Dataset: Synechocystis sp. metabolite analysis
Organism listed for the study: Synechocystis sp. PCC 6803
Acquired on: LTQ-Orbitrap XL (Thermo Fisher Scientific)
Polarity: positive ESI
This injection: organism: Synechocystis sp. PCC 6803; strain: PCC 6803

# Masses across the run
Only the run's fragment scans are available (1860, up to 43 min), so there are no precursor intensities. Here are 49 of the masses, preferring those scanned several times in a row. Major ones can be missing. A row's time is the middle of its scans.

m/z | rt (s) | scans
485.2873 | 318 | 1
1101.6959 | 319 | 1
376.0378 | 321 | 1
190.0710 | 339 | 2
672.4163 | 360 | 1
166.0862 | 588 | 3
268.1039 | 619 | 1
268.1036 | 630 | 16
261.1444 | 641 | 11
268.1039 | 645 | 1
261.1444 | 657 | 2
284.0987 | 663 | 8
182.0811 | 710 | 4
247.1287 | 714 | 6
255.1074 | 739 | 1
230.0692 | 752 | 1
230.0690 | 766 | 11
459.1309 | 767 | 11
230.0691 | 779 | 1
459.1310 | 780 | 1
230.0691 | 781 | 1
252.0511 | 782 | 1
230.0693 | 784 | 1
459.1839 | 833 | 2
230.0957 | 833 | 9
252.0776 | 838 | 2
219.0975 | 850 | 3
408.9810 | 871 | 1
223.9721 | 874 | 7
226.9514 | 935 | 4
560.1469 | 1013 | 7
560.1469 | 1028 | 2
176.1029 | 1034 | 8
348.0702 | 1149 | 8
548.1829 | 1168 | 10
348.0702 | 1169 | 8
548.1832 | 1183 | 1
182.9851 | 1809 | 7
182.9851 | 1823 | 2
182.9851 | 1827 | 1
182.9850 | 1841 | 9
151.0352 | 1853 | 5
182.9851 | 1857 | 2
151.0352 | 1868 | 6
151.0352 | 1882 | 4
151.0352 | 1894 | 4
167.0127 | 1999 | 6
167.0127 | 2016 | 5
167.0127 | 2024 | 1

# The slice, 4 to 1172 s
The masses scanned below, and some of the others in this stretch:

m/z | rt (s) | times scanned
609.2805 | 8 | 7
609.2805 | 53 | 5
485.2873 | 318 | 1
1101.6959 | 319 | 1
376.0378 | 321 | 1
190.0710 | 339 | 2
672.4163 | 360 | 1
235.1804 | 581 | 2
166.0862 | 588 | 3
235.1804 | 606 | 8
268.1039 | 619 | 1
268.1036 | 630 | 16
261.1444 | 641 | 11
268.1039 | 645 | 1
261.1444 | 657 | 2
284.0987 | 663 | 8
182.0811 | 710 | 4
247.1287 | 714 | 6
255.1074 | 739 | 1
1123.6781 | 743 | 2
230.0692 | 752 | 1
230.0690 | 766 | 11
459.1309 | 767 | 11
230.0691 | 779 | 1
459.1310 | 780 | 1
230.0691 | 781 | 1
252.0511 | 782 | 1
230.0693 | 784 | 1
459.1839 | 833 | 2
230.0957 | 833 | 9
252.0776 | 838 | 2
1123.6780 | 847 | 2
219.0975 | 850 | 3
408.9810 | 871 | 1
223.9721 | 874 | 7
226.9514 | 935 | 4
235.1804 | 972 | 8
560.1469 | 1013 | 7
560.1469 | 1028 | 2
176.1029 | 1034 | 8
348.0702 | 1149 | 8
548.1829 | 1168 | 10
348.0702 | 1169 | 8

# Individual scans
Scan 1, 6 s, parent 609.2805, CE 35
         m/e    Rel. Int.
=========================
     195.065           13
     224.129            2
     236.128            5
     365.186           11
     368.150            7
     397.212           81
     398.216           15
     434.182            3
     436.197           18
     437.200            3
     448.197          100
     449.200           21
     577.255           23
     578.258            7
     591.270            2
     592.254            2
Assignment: Putatively Reserpine (C33H40N2O9, [M+H]+): COC(=O)C1C2CC3c4[nH]c5cc(OC)ccc5c4CCN3CC2CC(OC(=O)c2cc(OC)c(OC)c(OC)c2)C1OC

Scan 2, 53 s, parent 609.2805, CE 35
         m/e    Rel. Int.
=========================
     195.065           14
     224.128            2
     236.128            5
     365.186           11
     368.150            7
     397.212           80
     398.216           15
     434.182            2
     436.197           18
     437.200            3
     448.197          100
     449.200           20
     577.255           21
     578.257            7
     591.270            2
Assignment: Level 2: Reserpine | C33H40N2O9 | [M+H]+ | COC(=O)C1C2CC3c4[nH]c5cc(OC)ccc5c4CCN3CC2CC(OC(=O)c2cc(OC)c(OC)c(OC)c2)C1OC

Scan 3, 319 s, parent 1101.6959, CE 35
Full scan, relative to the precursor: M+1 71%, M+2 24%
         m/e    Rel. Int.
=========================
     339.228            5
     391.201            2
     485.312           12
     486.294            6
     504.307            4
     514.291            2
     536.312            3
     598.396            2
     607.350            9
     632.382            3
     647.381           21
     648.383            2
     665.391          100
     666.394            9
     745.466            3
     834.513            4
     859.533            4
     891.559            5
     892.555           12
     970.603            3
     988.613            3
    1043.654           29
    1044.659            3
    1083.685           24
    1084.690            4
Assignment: Fragments: 1083.685 C60H91N8O10+, 1043.654 C57H87N8O10+, 339.228 C18H31N2O4+. [M+H]+ of C60H92N8O11: Aureobasidin A, CCC(C)C1NC(=O)C2CCCN2C(=O)C(Cc2ccccc2)N(C)C(=O)C(Cc2ccccc2)NC(=O)C(C(C)C)N(C)C(=O)C(C(C)CC)OC(=O)C(C(C)(C)O)N(C)C(=O)C(CC(C)C)NC(=O)C(C(C)C)N(C)C1=O, or an isomer much like it. Likely class: Peptidomimetics.
Ranked candidates for C60H92N8O11 [M+H]+: Aureobasidin A, CCC(C)C1NC(=O)C2CCCN2C(=O)C(Cc2ccccc2)N(C)C(=O)C(Cc2ccccc2)NC(=O)C(C(C)C)N(C)C(=O)C(C(C)CC)OC(=O)C(C(C)(C)O)N(C)C(=O)C(CC(C)C)NC(=O)C(C(C)C)N(C)C1=O: 0.34; CCC(C)C1OC(=O)C(C(C)(C)O)N(C)C(=O)C(CC(C)C)NC(=O)C(C(C)C)N(C)C(=O)C(CC(C)C)NC(=O)C2CCCN2C(=O)C(Cc2ccccc2)N(C)C(=O)C(Cc2ccccc2)NC(=O)C(C(C)C)N(C)C1=O: 0.14; CCC(C)C1NC(=O)C2CCN(C2)C(=O)C(Cc2ccccc2)N(C)C(=O)C(Cc2ccccc2)NC(=O)C(C(C)C)N(C)C(=O)C(C(C)CC)OC(=O)C(C(C)(C)O)N(C)C(=O)C(CC(C)C)NC(=O)C(C(C)C)N(C)C1=O: 0.04; other: 0.48

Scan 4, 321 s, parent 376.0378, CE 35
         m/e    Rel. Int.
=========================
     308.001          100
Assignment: [M+H]+ of C15H16Cl3N3O2, probably Prochloraz, CCCN(CCOc1c(Cl)cc(Cl)cc1Cl)C(=O)n1ccnc1. A better scan would help confirm this.
Ranked candidates for C15H16Cl3N3O2 [M+H]+: Prochloraz, CCCN(CCOc1c(Cl)cc(Cl)cc1Cl)C(=O)n1ccnc1: 0.77; other: 0.23

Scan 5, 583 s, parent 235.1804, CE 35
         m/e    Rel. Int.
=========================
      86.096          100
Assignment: Likely formula C14H22N2O ([M+H]+, ion C14H23N2O+). A better scan would help confirm this.

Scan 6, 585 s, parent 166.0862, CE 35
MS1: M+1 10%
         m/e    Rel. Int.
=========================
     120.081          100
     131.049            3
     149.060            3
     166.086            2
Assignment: [M+H]+ of C9H11NO2: Phenylalanine, NC(Cc1ccccc1)C(=O)O.
Ranked candidates for C9H11NO2 [M+H]+: Phenylalanine, NC(Cc1ccccc1)C(=O)O: 0.93; other: 0.07

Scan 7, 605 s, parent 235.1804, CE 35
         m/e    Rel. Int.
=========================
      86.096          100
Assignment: Likely formula C14H22N2O ([M+H]+, ion C14H23N2O+).

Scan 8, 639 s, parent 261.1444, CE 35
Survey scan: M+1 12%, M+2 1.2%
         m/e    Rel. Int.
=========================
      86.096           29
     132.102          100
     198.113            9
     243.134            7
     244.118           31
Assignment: Assigned product ions: 244.118 C11H18NO5+, 243.134 C11H19N2O4+, 198.113 C10H16NO3+, 132.102 C6H14NO2+, 86.096 C5H12N+. Level 3: C11H20N2O5 | [M+H]+ | gamma-Glutamylleucine or isomer | C(=O)(O)C(CC(C)C)NC(=O)CCC(N)C(=O)O

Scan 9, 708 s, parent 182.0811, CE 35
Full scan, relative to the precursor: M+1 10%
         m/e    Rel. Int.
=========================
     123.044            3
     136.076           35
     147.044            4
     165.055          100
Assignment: Fragments: 165.055 C9H9O3+, 147.044 C9H7O2+, 136.076 C8H10NO+. Likely formula C9H11NO3 ([M+H]+, ion C9H12NO3+).
Ranked candidates for C9H11NO3 [M+H]+: Tyrosine, NC(Cc1ccc(O)cc1)C(=O)O: 0.32; other: 0.68

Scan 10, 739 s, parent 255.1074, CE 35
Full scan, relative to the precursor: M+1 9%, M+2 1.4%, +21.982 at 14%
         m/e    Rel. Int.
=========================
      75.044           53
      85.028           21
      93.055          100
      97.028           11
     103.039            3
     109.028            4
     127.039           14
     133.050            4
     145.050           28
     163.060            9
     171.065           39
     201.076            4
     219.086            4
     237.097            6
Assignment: Fragment formulas: 171.065 C8H11O4+, 93.055 C3H9O3+, 75.044 C3H7O2+. Likely formula C9H18O8 ([M+H]+, ion C9H19O8+).
Ranked candidates for C9H18O8 [M+H]+: OCC(O)COC1OC(CO)C(O)C(O)C1O: 0.28; 2-(alpha-galactosyl)glycerol, OCC(CO)OC1OC(CO)C(O)C(O)C1O: 0.18; 3-(2,3-dihydroxypropoxy)-6-(hydroxymethyl)oxane-2,4,5-triol, OCC(O)COC1C(O)OC(CO)C(O)C1O: 0.14; O=C(CC(O)OCC(O)CO)OCC(O)CO: 0.03; 6-(2,3-dihydroxypropoxymethyl)oxane-2,3,4,5-tetrol, OCC(O)COCC1OC(O)C(O)C(O)C1O: 0.03; other: 0.34

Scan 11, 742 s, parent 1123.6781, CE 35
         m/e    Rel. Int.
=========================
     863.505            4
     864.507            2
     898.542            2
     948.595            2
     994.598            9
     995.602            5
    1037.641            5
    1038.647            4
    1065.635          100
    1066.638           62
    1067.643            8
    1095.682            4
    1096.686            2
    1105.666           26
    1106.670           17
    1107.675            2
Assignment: Peaks explained: 1105.666 C60H90N8NaO10+, 1065.635 C57H86N8NaO10+, 994.598 C54H81N7NaO9+. Best ion formula, uncertain: C60H92N8NaO11+.
Ranked candidates for C60H92N8O11 [M+Na]+: Aureobasidin A, CCC(C)C1NC(=O)C2CCCN2C(=O)C(Cc2ccccc2)N(C)C(=O)C(Cc2ccccc2)NC(=O)C(C(C)C)N(C)C(=O)C(C(C)CC)OC(=O)C(C(C)(C)O)N(C)C(=O)C(CC(C)C)NC(=O)C(C(C)C)N(C)C1=O: 0.29; other: 0.71

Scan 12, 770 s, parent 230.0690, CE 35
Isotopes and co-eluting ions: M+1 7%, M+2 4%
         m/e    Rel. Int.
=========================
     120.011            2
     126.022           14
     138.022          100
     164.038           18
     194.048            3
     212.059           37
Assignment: Level 2: TES | C6H15NO6S | [M+H]+ | O=S(=O)(O)CCNC(CO)(CO)CO A positional isomer or stereoisomer could give the same spectrum.

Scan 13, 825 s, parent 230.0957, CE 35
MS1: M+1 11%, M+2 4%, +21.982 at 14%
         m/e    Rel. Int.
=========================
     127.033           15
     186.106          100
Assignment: Ion formula C9H16N3O2S+; adduct and structure open.

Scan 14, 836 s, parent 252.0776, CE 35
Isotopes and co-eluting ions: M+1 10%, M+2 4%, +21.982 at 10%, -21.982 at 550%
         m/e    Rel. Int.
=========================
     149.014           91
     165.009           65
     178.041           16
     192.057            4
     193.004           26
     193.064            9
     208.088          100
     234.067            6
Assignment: Tentatively Ergothioneine, C[N+](C)(C)C(Cc1cnc([S-])[nH]1)C(=O)O (C9H15N3O2S, [M+Na]+).
Ranked candidates for C9H15N3O2S [M+Na]+: Ergothioneine, C[N+](C)(C)C(Cc1cnc([S-])[nH]1)C(=O)O: 0.50; other: 0.50

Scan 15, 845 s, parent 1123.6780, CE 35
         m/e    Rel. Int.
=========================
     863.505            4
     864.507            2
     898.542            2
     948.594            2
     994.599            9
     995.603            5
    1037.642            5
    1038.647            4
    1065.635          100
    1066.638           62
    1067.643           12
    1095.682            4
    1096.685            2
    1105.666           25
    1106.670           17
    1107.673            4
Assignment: Best ion formula, uncertain: C60H92N8NaO11+.
Ranked candidates for C60H92N8O11 [M+Na]+: Aureobasidin A, CCC(C)C1NC(=O)C2CCCN2C(=O)C(Cc2ccccc2)N(C)C(=O)C(Cc2ccccc2)NC(=O)C(C(C)C)N(C)C(=O)C(C(C)CC)OC(=O)C(C(C)(C)O)N(C)C(=O)C(CC(C)C)NC(=O)C(C(C)C)N(C)C1=O: 0.29; other: 0.71

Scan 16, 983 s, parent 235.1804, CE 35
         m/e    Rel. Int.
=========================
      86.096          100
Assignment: Likely formula C14H22N2O ([M+H]+, ion C14H23N2O+).

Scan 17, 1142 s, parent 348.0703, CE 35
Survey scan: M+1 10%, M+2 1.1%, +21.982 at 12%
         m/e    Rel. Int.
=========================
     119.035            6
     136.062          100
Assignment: Peaks explained: 136.062 C5H6N5+, 119.035 C5H3N4+. Tentatively adenosine 5'-monophosphate, Nc1ncnc2c1ncn2C1OC(COP(=O)(O)O)C(O)C1O (C10H14N5O7P, [M+H]+).
Ranked candidates for C10H14N5O7P [M+H]+: adenosine 5'-monophosphate, Nc1ncnc2c1ncn2C1OC(COP(=O)(O)O)C(O)C1O: 0.57; 3'-AMP, Nc1ncnc2c1ncn2C1OC(CO)C(OP(=O)(O)O)C1O: 0.05; 2'-Adenylic acid, Nc1ncnc2c1ncn2C1OC(CO)C(O)C1OP(=O)(O)O: 0.04; other: 0.34

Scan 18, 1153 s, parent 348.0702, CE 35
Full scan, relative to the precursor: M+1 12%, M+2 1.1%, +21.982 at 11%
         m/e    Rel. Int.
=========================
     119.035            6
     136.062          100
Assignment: Peaks explained: 136.062 C5H6N5+, 119.035 C5H3N4+. Ion formula C10H15N5O7P+; adduct and structure open.
Ranked candidates for C10H14N5O7P [M+H]+: 2'-Adenylic acid, Nc1ncnc2c1ncn2C1OC(CO)C(O)C1OP(=O)(O)O: 0.26; adenosine 5'-monophosphate, Nc1ncnc2c1ncn2C1OC(COP(=O)(O)O)C(O)C1O: 0.05; other: 0.69

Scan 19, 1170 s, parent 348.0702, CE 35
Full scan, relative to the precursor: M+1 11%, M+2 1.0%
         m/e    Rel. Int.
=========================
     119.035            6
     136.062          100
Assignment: Likely formula C10H14N5O7P ([M+H]+, ion C10H15N5O7P+).
Ranked candidates for C10H14N5O7P [M+H]+: 2'-Adenylic acid, Nc1ncnc2c1ncn2C1OC(CO)C(O)C1OP(=O)(O)O: 0.26; adenosine 5'-monophosphate, Nc1ncnc2c1ncn2C1OC(COP(=O)(O)O)C(O)C1O: 0.04; other: 0.70

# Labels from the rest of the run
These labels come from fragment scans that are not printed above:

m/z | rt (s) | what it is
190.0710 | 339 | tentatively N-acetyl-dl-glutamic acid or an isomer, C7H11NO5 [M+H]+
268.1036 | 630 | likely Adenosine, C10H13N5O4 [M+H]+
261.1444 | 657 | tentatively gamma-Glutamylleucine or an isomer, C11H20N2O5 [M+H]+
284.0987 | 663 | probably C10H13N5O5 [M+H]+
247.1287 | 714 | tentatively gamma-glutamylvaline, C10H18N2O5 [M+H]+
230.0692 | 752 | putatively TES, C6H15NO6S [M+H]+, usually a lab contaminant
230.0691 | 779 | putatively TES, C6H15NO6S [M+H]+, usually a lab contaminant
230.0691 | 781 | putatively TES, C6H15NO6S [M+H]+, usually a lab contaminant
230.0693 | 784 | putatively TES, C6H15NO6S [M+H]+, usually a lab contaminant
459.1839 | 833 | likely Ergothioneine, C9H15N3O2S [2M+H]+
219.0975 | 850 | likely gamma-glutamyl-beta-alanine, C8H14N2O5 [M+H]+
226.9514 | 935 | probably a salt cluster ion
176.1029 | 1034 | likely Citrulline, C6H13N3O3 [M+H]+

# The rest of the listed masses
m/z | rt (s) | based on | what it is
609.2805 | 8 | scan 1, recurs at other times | putatively Reserpine, C33H40N2O9 [M+H]+, often an added standard (perhaps background, or a peak's tail)
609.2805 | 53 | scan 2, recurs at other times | putatively Reserpine, C33H40N2O9 [M+H]+, often an added standard (perhaps background, or a peak's tail)
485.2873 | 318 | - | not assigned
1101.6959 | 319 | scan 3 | Aureobasidin A or an isomer, C60H92N8O11 [M+H]+
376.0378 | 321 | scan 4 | likely Prochloraz, C15H16Cl3N3O2 [M+H]+
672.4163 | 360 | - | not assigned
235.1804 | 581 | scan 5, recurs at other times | probably C14H22N2O [M+H]+ (perhaps background, or a peak's tail)
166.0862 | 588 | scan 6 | Phenylalanine, C9H11NO2 [M+H]+
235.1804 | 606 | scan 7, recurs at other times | probably C14H22N2O [M+H]+ (perhaps background, or a peak's tail)
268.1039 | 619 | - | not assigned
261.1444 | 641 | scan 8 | tentatively gamma-Glutamylleucine or an isomer, C11H20N2O5 [M+H]+
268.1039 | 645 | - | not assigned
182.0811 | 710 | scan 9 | probably C9H11NO3 [M+H]+
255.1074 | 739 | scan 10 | probably C9H18O8 [M+H]+
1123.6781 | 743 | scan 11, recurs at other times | tentatively C60H92N8NaO11+ (perhaps background, or a peak's tail)
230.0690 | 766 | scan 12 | putatively TES, C6H15NO6S [M+H]+, usually a lab contaminant
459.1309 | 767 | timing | probably [2M+H]+ of the molecule that gives 230.0690 (putatively TES), usually a lab contaminant
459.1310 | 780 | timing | probably [2M+H]+ of the molecule that gives 230.0691 (putatively TES), usually a lab contaminant
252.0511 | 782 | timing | probably [M+Na]+ of the molecule that gives 230.0691 (putatively TES), usually a lab contaminant
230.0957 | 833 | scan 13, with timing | probably [M+H]+ of the molecule that gives 459.1839 (likely Ergothioneine)
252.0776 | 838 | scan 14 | tentatively Ergothioneine, C9H15N3O2S [M+Na]+
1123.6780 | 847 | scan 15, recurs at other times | tentatively C60H92N8NaO11+ (perhaps background, or a peak's tail)
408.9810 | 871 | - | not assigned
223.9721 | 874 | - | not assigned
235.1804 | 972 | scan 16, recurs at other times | probably C14H22N2O [M+H]+ (perhaps background, or a peak's tail)
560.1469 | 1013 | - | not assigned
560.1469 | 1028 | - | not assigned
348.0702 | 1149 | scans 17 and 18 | tentatively adenosine 5'-monophosphate, C10H14N5O7P [M+H]+
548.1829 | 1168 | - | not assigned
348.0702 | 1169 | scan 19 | probably C10H14N5O7P [M+H]+

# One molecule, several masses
- At 766 s, 2 masses probably come from one molecule, putatively TES (C6H15NO6S), usually a lab contaminant: 230.0690 [M+H]+ and 459.1309 [2M+H]+.
- At 779 s, 3 masses probably come from one molecule, putatively TES (C6H15NO6S), usually a lab contaminant: 230.0691 [M+H]+, 252.0511 [M+Na]+ and 459.1310 [2M+H]+.
- At 833 s, 2 masses probably come from one molecule, likely Ergothioneine (C9H15N3O2S): 459.1839 [2M+H]+ and 230.0957 [M+H]+.